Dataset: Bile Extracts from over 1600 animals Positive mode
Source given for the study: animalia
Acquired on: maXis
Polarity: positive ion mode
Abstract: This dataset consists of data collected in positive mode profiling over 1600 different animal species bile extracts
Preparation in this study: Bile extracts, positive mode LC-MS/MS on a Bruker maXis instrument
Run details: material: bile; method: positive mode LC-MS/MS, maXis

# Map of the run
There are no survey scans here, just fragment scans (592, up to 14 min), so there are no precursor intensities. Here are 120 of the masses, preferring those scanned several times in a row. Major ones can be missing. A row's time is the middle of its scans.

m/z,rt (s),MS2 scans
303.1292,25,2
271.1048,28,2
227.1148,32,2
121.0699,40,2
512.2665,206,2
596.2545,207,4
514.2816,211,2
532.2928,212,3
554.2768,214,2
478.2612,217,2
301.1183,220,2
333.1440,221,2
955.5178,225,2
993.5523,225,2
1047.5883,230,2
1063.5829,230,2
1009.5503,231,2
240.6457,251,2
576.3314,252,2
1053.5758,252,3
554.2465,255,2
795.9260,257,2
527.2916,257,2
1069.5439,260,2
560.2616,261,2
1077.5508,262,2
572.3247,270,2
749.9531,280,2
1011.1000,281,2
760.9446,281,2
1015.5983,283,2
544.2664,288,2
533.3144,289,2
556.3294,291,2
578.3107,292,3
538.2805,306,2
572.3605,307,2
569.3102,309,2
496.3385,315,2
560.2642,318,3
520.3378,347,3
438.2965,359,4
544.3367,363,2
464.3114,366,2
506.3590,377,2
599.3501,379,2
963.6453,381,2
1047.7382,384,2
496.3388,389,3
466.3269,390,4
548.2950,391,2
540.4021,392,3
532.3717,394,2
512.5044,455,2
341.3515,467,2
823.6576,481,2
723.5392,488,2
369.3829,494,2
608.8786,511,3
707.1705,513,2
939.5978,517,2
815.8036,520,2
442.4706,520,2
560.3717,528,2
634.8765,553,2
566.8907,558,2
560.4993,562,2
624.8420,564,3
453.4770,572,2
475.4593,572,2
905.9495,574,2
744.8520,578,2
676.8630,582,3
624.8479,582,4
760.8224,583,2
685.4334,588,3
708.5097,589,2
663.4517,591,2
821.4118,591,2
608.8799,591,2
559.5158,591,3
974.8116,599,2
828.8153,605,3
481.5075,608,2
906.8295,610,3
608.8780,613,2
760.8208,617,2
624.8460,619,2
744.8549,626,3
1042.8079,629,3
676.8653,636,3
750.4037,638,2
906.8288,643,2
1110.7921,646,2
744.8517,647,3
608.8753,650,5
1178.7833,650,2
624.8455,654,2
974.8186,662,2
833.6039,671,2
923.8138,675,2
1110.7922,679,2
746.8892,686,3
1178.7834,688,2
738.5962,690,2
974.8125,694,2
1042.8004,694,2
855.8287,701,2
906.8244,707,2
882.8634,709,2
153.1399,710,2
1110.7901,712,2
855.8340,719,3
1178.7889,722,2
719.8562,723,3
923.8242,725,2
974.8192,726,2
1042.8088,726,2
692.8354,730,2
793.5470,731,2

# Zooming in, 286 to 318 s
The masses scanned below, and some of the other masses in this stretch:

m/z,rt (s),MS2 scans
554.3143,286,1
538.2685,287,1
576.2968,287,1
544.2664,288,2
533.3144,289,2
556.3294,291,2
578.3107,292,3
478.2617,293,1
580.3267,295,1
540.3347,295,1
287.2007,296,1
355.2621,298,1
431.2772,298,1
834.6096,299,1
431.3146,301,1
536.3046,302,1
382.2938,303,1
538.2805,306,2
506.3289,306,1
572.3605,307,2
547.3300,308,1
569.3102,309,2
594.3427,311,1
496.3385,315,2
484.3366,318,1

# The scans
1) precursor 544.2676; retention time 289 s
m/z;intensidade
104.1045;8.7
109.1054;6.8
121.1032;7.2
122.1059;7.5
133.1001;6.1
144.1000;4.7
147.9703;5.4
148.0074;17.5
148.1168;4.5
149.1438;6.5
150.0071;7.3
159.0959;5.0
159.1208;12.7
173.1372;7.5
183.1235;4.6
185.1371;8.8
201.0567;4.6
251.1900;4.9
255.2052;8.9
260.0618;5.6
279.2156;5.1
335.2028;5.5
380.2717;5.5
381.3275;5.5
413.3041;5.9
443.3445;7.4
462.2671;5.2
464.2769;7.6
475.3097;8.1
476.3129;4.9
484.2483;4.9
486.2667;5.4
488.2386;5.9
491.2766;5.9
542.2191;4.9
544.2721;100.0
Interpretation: Neutral losses: C2H4O2 to 484.2483. By mass alone: 121.1032 C9H13+.

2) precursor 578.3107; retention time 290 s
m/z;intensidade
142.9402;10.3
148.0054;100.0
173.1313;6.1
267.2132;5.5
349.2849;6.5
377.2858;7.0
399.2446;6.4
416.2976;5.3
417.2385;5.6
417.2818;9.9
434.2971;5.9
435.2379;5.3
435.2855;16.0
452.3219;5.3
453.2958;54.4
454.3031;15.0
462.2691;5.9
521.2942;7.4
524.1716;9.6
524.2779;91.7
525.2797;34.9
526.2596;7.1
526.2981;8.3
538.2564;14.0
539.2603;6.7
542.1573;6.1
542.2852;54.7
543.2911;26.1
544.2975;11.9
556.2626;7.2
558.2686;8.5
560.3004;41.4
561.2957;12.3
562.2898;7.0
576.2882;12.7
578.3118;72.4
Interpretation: Tentative composition C29H49NNaO7S+. A better scan would help confirm this.
Annotated peaks: 578.3118 C29H49NNaO7S+ precursor | 560.3004 C29H47NNaO6S+ | 453.2958 C27H42NaO4+ | 434.2971 C22H44NO5S+ | 399.2446 C18H39O7S+ | 142.9402 C2NaO4S+

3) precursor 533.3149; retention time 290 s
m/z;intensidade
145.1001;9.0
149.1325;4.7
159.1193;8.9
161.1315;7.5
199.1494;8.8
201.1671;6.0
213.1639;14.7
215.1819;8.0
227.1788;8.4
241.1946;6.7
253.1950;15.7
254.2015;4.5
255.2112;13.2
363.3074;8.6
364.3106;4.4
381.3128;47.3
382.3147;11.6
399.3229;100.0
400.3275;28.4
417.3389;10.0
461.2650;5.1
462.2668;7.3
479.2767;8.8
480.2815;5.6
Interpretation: The ion is C27H49O8S+. Some main peaks are unassigned, so the spectrum may be mixed.

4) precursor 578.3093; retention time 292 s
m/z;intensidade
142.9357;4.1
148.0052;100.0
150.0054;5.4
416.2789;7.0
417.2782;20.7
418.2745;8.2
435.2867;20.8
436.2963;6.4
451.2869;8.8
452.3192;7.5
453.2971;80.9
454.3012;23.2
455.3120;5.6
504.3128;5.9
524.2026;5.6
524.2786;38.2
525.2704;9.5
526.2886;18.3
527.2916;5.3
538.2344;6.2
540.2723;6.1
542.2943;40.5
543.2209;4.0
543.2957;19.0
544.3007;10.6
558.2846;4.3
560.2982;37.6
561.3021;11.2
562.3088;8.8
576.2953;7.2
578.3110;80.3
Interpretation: Ion C29H49NNaO7S+, likely [M+Na]+ of C29H49NO7S; structure open. Class: Steroids and steroid derivatives.
Annotated peaks: 578.3110 C29H49NNaO7S+ precursor | 504.3128 C27H47NNaO4S+ | 455.3120 C27H44NaO4+ | 453.2971 C27H42NaO4+ | 150.0054 C3H4NO6+

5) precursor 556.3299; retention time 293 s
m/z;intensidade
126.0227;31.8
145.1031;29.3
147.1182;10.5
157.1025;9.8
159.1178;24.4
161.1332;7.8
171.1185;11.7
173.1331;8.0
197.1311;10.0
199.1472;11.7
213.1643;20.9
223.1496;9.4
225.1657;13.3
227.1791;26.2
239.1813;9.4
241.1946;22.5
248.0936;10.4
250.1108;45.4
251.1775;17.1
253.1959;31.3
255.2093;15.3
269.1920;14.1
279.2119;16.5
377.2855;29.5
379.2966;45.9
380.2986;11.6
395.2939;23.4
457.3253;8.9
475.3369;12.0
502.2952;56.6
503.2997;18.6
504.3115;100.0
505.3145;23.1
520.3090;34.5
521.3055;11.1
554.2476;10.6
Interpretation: Comes out with scan 4, and together they fit one molecule, C29H49NO7S, as [M+Na]+ there and [M+H]+ here. From this scan alone: Tentatively CC(CCC(O)C(C)C(=O)NCCS(=O)(=O)O)C1CCC2C3C(O)CC4CC(O)CCC4(C)C3CC(O)C12C or a related isomer (C29H51NO8S, [M+H-H2O]+).
Annotated peaks: 520.3090 C29H46NO5S+ | 395.2939 C27H39O2+ | 279.2119 C21H27+ | 255.2093 C19H27+ | 253.1959 C19H25+ | 248.0936 C13H14NO4+ | 241.1946 C18H25+ | 239.1813 C18H23+ | 227.1791 C17H23+ | 225.1657 C17H21+ | 223.1496 C17H19+ | 213.1643 C16H21+ | 199.1472 C15H19+ | 173.1331 C13H17+ | 171.1185 C13H15+ | 161.1332 C12H17+ | 159.1178 C12H15+ | 157.1025 C12H13+ | 147.1182 C11H15+ | 145.1031 C11H13+ | 126.0227 C2H8NO3S+

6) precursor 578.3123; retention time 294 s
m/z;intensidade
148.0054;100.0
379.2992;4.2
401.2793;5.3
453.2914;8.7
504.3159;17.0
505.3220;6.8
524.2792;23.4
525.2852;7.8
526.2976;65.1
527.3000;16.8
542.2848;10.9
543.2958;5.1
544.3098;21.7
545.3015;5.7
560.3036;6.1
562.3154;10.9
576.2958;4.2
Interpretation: Ion C29H49NNaO7S+, likely [M+Na]+ of C29H49NO7S; structure open. Class: Steroids and steroid derivatives. A better scan would help confirm this.
Annotated peaks: 560.3036 C29H47NNaO6S+

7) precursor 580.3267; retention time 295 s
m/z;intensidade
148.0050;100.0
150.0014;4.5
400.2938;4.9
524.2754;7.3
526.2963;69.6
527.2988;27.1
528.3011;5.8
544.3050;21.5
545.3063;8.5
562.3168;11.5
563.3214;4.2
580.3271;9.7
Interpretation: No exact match. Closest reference: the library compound, CC(CCC(O)C(C)C(=O)NCCS(=O)(=O)O)C1CCC2C3C(O)CC4CC(O)CCC4(C)C3CC(O)C12C ([M+Na]+ 596.3228), shifted by -15.9949 (-O). Ion C29H51NNaO7S+, neutral C29H51NO7S. Reads as one oxygen fewer (a deoxy form). Treat the relationship as a lead only.
Annotated peaks: 580.3271 C29H51NNaO7S+ precursor | 562.3168 C29H49NNaO6S+

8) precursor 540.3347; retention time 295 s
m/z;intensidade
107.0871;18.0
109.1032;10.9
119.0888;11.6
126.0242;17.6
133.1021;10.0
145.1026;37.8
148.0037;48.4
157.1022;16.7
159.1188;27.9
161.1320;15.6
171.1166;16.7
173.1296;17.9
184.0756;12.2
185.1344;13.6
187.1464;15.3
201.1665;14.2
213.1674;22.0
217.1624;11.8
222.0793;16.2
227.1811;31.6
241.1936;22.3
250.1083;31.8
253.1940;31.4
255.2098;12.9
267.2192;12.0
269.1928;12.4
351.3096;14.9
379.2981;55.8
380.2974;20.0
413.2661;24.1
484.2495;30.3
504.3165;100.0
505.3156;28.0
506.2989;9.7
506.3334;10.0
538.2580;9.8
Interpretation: The ion is C29H50NO6S+. Class: Steroids and steroid derivatives.
Possible structures for C29H51NO7S [M+H-H2O]+ (probability): 26% CC(CCCC(C)C1CCC2C3C(O)CC4CC(O)CCC4(C)C3CC(O)C12C)C(=O)NCCS(=O)(=O)O | 74% something else
Annotated peaks: 506.2989 C28H44NO5S+ | 504.3165 C29H46NO4S+ | 379.2981 C27H39O+ | 255.2098 C19H27+ | 253.1940 C19H25+ | 250.1083 C13H16NO4+ | 227.1811 C17H23+ | 217.1624 C12H25OS+ | 213.1674 C13H25S+ | 185.1344 C14H17+ | 184.0756 C12H10NO+ | 171.1166 C13H15+ | 161.1320 C12H17+ | 159.1188 C12H15+ | 157.1022 C12H13+ | 145.1026 C11H13+ | 133.1021 C10H13+ | 126.0242 C2H8NO3S+ | 119.0888 C6H15S+ | 109.1032 C8H13+ | 107.0871 C8H11+

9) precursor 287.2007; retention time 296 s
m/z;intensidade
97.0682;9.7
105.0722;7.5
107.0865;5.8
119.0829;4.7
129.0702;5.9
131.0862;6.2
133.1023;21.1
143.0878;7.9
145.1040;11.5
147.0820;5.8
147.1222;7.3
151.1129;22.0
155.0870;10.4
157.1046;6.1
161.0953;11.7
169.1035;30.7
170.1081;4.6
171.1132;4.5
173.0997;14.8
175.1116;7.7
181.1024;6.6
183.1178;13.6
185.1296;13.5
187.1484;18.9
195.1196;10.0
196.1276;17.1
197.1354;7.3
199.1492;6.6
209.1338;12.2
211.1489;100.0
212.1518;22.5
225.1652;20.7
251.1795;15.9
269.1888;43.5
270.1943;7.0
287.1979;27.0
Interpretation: The ion is C19H27O2+. Class: Steroids and steroid derivatives.
Possible structures for C19H26O2 [M+H]+ (probability): 22% 6-Dehydrotestosterone, CC12CCC(=O)C=C1C=CC1C2CCC2(C)C(O)CCC12 | 4% CC12CCC3C(CC=C4CCC(=O)CC43C)C1CCC2=O | 4% CC12CCC3C(CCC45CC(=O)CCC34C5)C1CCC2=O | 70% something else
Annotated peaks: 269.1888 C19H25O+ | 251.1795 C19H23+ | 225.1652 C17H21+ | 211.1489 C16H19+ | 209.1338 C16H17+ | 199.1492 C15H19+ | 197.1354 C15H17+ | 187.1484 C14H19+ | 183.1178 C14H15+ | 175.1116 C12H15O+ | 169.1035 C13H13+ | 161.0953 C11H13O+ | 155.0870 C12H11+ | 151.1129 C10H15O+ | 147.0820 C10H11O+ | 143.0878 C11H11+ | 133.1023 C10H13+ | 131.0862 C10H11+ | 129.0702 C10H9+ | 107.0865 C8H11+

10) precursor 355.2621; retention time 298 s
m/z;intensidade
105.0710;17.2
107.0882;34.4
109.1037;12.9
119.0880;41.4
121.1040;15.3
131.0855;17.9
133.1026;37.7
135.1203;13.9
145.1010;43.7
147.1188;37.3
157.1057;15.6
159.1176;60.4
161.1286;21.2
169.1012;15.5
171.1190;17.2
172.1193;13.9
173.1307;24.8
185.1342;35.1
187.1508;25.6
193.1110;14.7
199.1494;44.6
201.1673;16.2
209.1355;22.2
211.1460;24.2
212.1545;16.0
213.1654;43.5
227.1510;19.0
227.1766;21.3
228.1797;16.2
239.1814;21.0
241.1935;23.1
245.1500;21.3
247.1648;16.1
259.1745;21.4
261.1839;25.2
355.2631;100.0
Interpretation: The ion is C24H35O2+.
Annotated peaks: 355.2631 C24H35O2+ precursor | 261.1839 C17H25O2+ | 239.1814 C18H23+ | 213.1654 C16H21+ | 209.1355 C16H17+ | 199.1494 C15H19+ | 187.1508 C14H19+ | 185.1342 C14H17+ | 171.1190 C13H15+ | 169.1012 C13H13+ | 159.1176 C12H15+ | 147.1188 C11H15+ | 145.1010 C11H13+ | 133.1026 C10H13+ | 131.0855 C10H11+ | 105.0710 C8H9+

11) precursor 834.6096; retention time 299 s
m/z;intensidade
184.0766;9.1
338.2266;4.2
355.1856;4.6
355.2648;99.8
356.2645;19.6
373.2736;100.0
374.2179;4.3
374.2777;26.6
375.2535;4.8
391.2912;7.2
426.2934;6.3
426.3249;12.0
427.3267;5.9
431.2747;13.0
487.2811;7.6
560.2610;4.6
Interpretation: The ion is C48H84NO10+.
Annotated peaks: 431.2747 C33H35+ | 426.3249 C24H44NO5+ | 375.2535 C23H35O4+ | 374.2179 C18H32NO7+ | 373.2736 C24H37O3+ | 355.2648 C24H35O2+ | 184.0766 C12H10NO+

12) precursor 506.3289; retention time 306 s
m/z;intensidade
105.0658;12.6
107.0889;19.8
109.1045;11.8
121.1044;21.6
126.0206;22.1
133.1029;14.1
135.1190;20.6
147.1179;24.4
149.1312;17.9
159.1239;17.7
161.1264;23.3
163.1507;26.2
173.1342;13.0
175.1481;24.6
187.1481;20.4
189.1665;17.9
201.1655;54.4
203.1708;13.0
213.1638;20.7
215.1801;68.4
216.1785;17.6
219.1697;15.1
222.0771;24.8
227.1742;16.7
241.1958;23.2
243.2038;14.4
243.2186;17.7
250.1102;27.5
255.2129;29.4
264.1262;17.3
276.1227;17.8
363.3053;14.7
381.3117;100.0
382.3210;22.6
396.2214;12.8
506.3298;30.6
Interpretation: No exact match. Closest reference: Taurodeoxycholic acid, CC(CCC(=O)NCCS(=O)(=O)O)C1CCC2C3CCC4CC(O)CCC4(C)C3CC(O)C12C ([M+H-2H2O]+ 464.2829), shifted by +42.0470 (+C3H6). That gives C29H48NO4S+. The link is tentative.
Annotated peaks: 506.3298 C29H48NO4S+ precursor | 363.3053 C27H39+ | 276.1227 C15H18NO4+ | 241.1958 C18H25+ | 222.0771 C11H12NO4+ | 216.1785 C12H26NS+ | 215.1801 C16H23+ | 213.1638 C16H21+ | 201.1655 C15H21+ | 187.1481 C14H19+ | 175.1481 C13H19+ | 173.1342 C13H17+ | 163.1507 C12H19+ | 147.1179 C11H15+ | 135.1190 C10H15+ | 133.1029 C10H13+ | 126.0206 C5H4NO3+

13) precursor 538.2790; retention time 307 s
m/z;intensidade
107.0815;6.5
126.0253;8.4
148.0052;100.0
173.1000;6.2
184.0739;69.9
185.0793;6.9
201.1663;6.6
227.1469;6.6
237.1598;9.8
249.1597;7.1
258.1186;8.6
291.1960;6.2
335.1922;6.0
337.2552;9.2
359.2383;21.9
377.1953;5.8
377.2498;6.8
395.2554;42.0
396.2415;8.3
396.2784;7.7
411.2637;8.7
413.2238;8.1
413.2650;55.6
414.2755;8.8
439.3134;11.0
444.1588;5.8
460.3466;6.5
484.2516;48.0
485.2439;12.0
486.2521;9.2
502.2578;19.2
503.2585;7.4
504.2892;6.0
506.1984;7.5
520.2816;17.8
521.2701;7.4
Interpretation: Neutral losses: 2 H2O to 502.2578, 3 H2O to 484.2516. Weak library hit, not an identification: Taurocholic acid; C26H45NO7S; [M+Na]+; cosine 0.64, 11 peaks.

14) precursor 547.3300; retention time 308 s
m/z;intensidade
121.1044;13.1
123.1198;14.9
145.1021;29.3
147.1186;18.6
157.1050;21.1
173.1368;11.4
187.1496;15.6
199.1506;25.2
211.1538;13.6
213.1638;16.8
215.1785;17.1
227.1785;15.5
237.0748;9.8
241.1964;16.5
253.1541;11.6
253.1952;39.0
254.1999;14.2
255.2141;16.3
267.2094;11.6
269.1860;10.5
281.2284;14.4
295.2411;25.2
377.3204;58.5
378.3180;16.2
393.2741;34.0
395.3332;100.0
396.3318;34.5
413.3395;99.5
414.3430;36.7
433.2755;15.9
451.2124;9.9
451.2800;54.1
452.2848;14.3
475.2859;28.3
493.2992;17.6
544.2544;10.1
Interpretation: Ion C28H51O8S+, likely [M+H]+ of C28H50O8S; structure open. Class: Steroids and steroid derivatives.
Annotated peaks: 493.2992 C28H45O5S+ | 475.2859 C28H43O4S+ | 433.2755 C26H41O3S+ | 395.3332 C25H47OS+ | 295.2411 C22H31+ | 267.2094 C20H27+ | 253.1952 C19H25+ | 241.1964 C18H25+ | 227.1785 C17H23+ | 215.1785 C16H23+ | 213.1638 C16H21+ | 211.1538 C13H23S+ | 187.1496 C14H19+ | 173.1368 C10H21S+ | 157.1050 C9H17S+ | 147.1186 C11H15+ | 145.1021 C11H13+

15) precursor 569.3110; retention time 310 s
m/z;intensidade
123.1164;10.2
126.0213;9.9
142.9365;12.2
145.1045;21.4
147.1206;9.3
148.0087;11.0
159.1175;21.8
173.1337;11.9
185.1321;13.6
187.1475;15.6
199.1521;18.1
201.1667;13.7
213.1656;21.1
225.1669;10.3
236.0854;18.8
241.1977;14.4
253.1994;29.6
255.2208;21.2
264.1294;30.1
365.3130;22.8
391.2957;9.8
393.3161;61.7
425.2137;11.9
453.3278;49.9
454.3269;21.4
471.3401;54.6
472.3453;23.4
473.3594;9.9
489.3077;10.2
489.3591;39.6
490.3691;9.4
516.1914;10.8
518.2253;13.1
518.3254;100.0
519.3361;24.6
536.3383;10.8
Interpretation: Comes out with scan 14, and together they fit one molecule, C28H50O8S, as [M+H]+ there and [M+Na]+ here. So this ion is probably C28H50NaO8S+.
Annotated peaks: 519.3361 C28H48NaO7+ | 489.3591 C28H50NaO5+ | 489.3077 C27H46NaO4S+ | 473.3594 C28H50NaO4+ | 425.2137 C20H34NaO8+ | 213.1656 C16H21+ | 199.1521 C12H23S+ | 173.1337 C13H17+ | 159.1175 C12H15+ | 147.1206 C8H19S+ | 145.1045 C8H17S+

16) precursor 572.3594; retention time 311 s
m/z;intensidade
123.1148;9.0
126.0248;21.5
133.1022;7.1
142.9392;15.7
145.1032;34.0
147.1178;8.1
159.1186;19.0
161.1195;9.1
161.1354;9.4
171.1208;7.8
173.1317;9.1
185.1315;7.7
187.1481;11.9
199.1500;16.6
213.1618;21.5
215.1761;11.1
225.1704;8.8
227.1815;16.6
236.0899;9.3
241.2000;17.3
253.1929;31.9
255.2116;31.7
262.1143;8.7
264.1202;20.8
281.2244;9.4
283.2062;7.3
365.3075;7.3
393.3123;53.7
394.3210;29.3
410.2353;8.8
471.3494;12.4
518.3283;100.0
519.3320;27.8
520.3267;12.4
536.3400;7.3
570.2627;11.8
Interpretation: Ion C30H54NO7S+, likely [M+H]+ of C30H53NO7S; structure open.
Possible structures for C30H53NO7S [M+H]+ (probability): 11% CC(CCC(C)C1CCC2C3C(O)CC4CC(O)CCC4(C)C3CC(O)C12C)C(C)C(=O)NCCS(=O)(=O)O (in silico) | 3% CC(C)C(CCC(C)C1CCC2C3C(O)CC4CC(O)CCC4(C)C3CC(O)C12C)C(=O)NCCS(=O)(=O)O (in silico) | 86% something else
Annotated peaks: 536.3400 C30H50NO5S+ | 518.3283 C30H48NO4S+ | 394.3210 C20H44NO6+ | 365.3075 C23H41O3+ | 283.2062 C20H27O+ | 262.1143 C11H20NO4S+ | 255.2116 C19H27+ | 241.2000 C15H29S+ | 227.1815 C17H23+ | 225.1704 C14H25S+ | 199.1500 C15H19+ | 187.1481 C14H19+ | 185.1315 C14H17+ | 173.1317 C13H17+ | 171.1208 C10H19S+ | 161.1354 C9H21S+ | 161.1195 C8H17O3+ | 159.1186 C12H15+ | 147.1178 C11H15+ | 145.1032 C11H13+ | 133.1022 C10H13+

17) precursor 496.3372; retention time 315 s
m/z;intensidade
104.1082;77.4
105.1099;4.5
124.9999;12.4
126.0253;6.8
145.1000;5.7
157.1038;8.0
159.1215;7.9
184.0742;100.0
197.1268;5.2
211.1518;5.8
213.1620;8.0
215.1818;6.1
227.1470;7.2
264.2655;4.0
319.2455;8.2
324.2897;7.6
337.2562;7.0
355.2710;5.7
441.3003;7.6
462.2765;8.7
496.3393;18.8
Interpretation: lysophosphatidylcholine; LPC 16:0; C24H50NO7P; [M+H]+. The spectrum gives chain length, not branching or attachment site.
Annotated peaks: 496.3393 C24H51NO7P+ precursor | 441.3003 C21H46O7P+ | 324.2897 C20H38NO2+ | 215.1818 C16H23+ | 184.0742 C5H15NO4P+ | 124.9999 C2H6O4P+ | 104.1082 C5H14NO+

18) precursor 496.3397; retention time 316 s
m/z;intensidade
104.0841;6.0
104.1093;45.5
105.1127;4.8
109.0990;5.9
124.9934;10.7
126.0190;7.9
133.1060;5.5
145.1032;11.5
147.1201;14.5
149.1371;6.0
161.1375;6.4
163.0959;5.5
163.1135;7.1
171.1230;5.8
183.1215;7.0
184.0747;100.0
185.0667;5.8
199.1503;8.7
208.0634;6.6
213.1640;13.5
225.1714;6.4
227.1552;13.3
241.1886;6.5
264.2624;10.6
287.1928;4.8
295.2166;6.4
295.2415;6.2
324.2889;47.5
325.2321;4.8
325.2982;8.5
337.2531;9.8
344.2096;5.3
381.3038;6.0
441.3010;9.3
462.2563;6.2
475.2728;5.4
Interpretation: Tentative composition C24H51NO7P+.
Annotated peaks: 441.3010 C21H46O7P+ | 381.3038 C23H41O4+ | 337.2531 C17H38O4P+ | 324.2889 C20H38NO2+ | 295.2415 C15H36O3P+ | 213.1640 C16H21+ | 199.1503 C15H19+ | 163.1135 C11H15O+ | 163.0959 C7H15O4+ | 145.1032 C11H13+ | 126.0190 C5H4NO3+

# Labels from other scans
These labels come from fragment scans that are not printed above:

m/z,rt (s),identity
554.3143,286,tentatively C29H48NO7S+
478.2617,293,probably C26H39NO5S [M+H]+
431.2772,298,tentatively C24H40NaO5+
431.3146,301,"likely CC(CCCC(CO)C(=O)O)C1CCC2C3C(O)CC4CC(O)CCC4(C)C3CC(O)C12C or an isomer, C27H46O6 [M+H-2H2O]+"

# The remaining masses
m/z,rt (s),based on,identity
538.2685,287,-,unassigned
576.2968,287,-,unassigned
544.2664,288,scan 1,unassigned
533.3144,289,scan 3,probably C27H49O8S+ (the spectrum may be mixed)
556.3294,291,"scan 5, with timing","tentatively CC(CCC(O)C(C)C(=O)NCCS(=O)(=O)O)C1CCC2C3C(O)CC4CC(O)CCC4(C)C3CC(O)C12C or an isomer, C29H51NO8S [M+H-H2O]+, though it may just be [M+H]+ of the molecule that gives 578.3107 (C29H49NO7S)"
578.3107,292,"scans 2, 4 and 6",probably C29H49NO7S [M+Na]+
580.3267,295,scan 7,probably C29H51NO7S [M+Na]+
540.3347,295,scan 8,C29H50NO6S+
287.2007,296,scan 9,C19H27O2+
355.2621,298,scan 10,C24H35O2+
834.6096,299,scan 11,C48H84NO10+
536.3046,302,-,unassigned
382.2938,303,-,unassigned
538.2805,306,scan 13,unassigned
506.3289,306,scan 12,C29H48NO4S+
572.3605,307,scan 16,probably C30H53NO7S [M+H]+
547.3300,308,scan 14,probably C28H50O8S [M+H]+
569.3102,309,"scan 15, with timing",probably [M+Na]+ of the molecule that gives 547.3300 (C28H50O8S)
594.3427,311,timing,probably [M+Na]+ of the molecule that gives 572.3605 (C30H53NO7S)
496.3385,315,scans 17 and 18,"LPC 16:0, C24H50NO7P [M+H]+"
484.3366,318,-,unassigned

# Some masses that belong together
- At 307 s, 2 masses probably come from one molecule, C30H53NO7S: 572.3605 [M+H]+ and 594.3427 [M+Na]+.
- At 308 s, 2 masses probably come from one molecule, C28H50O8S: 547.3300 [M+H]+ and 569.3102 [M+Na]+.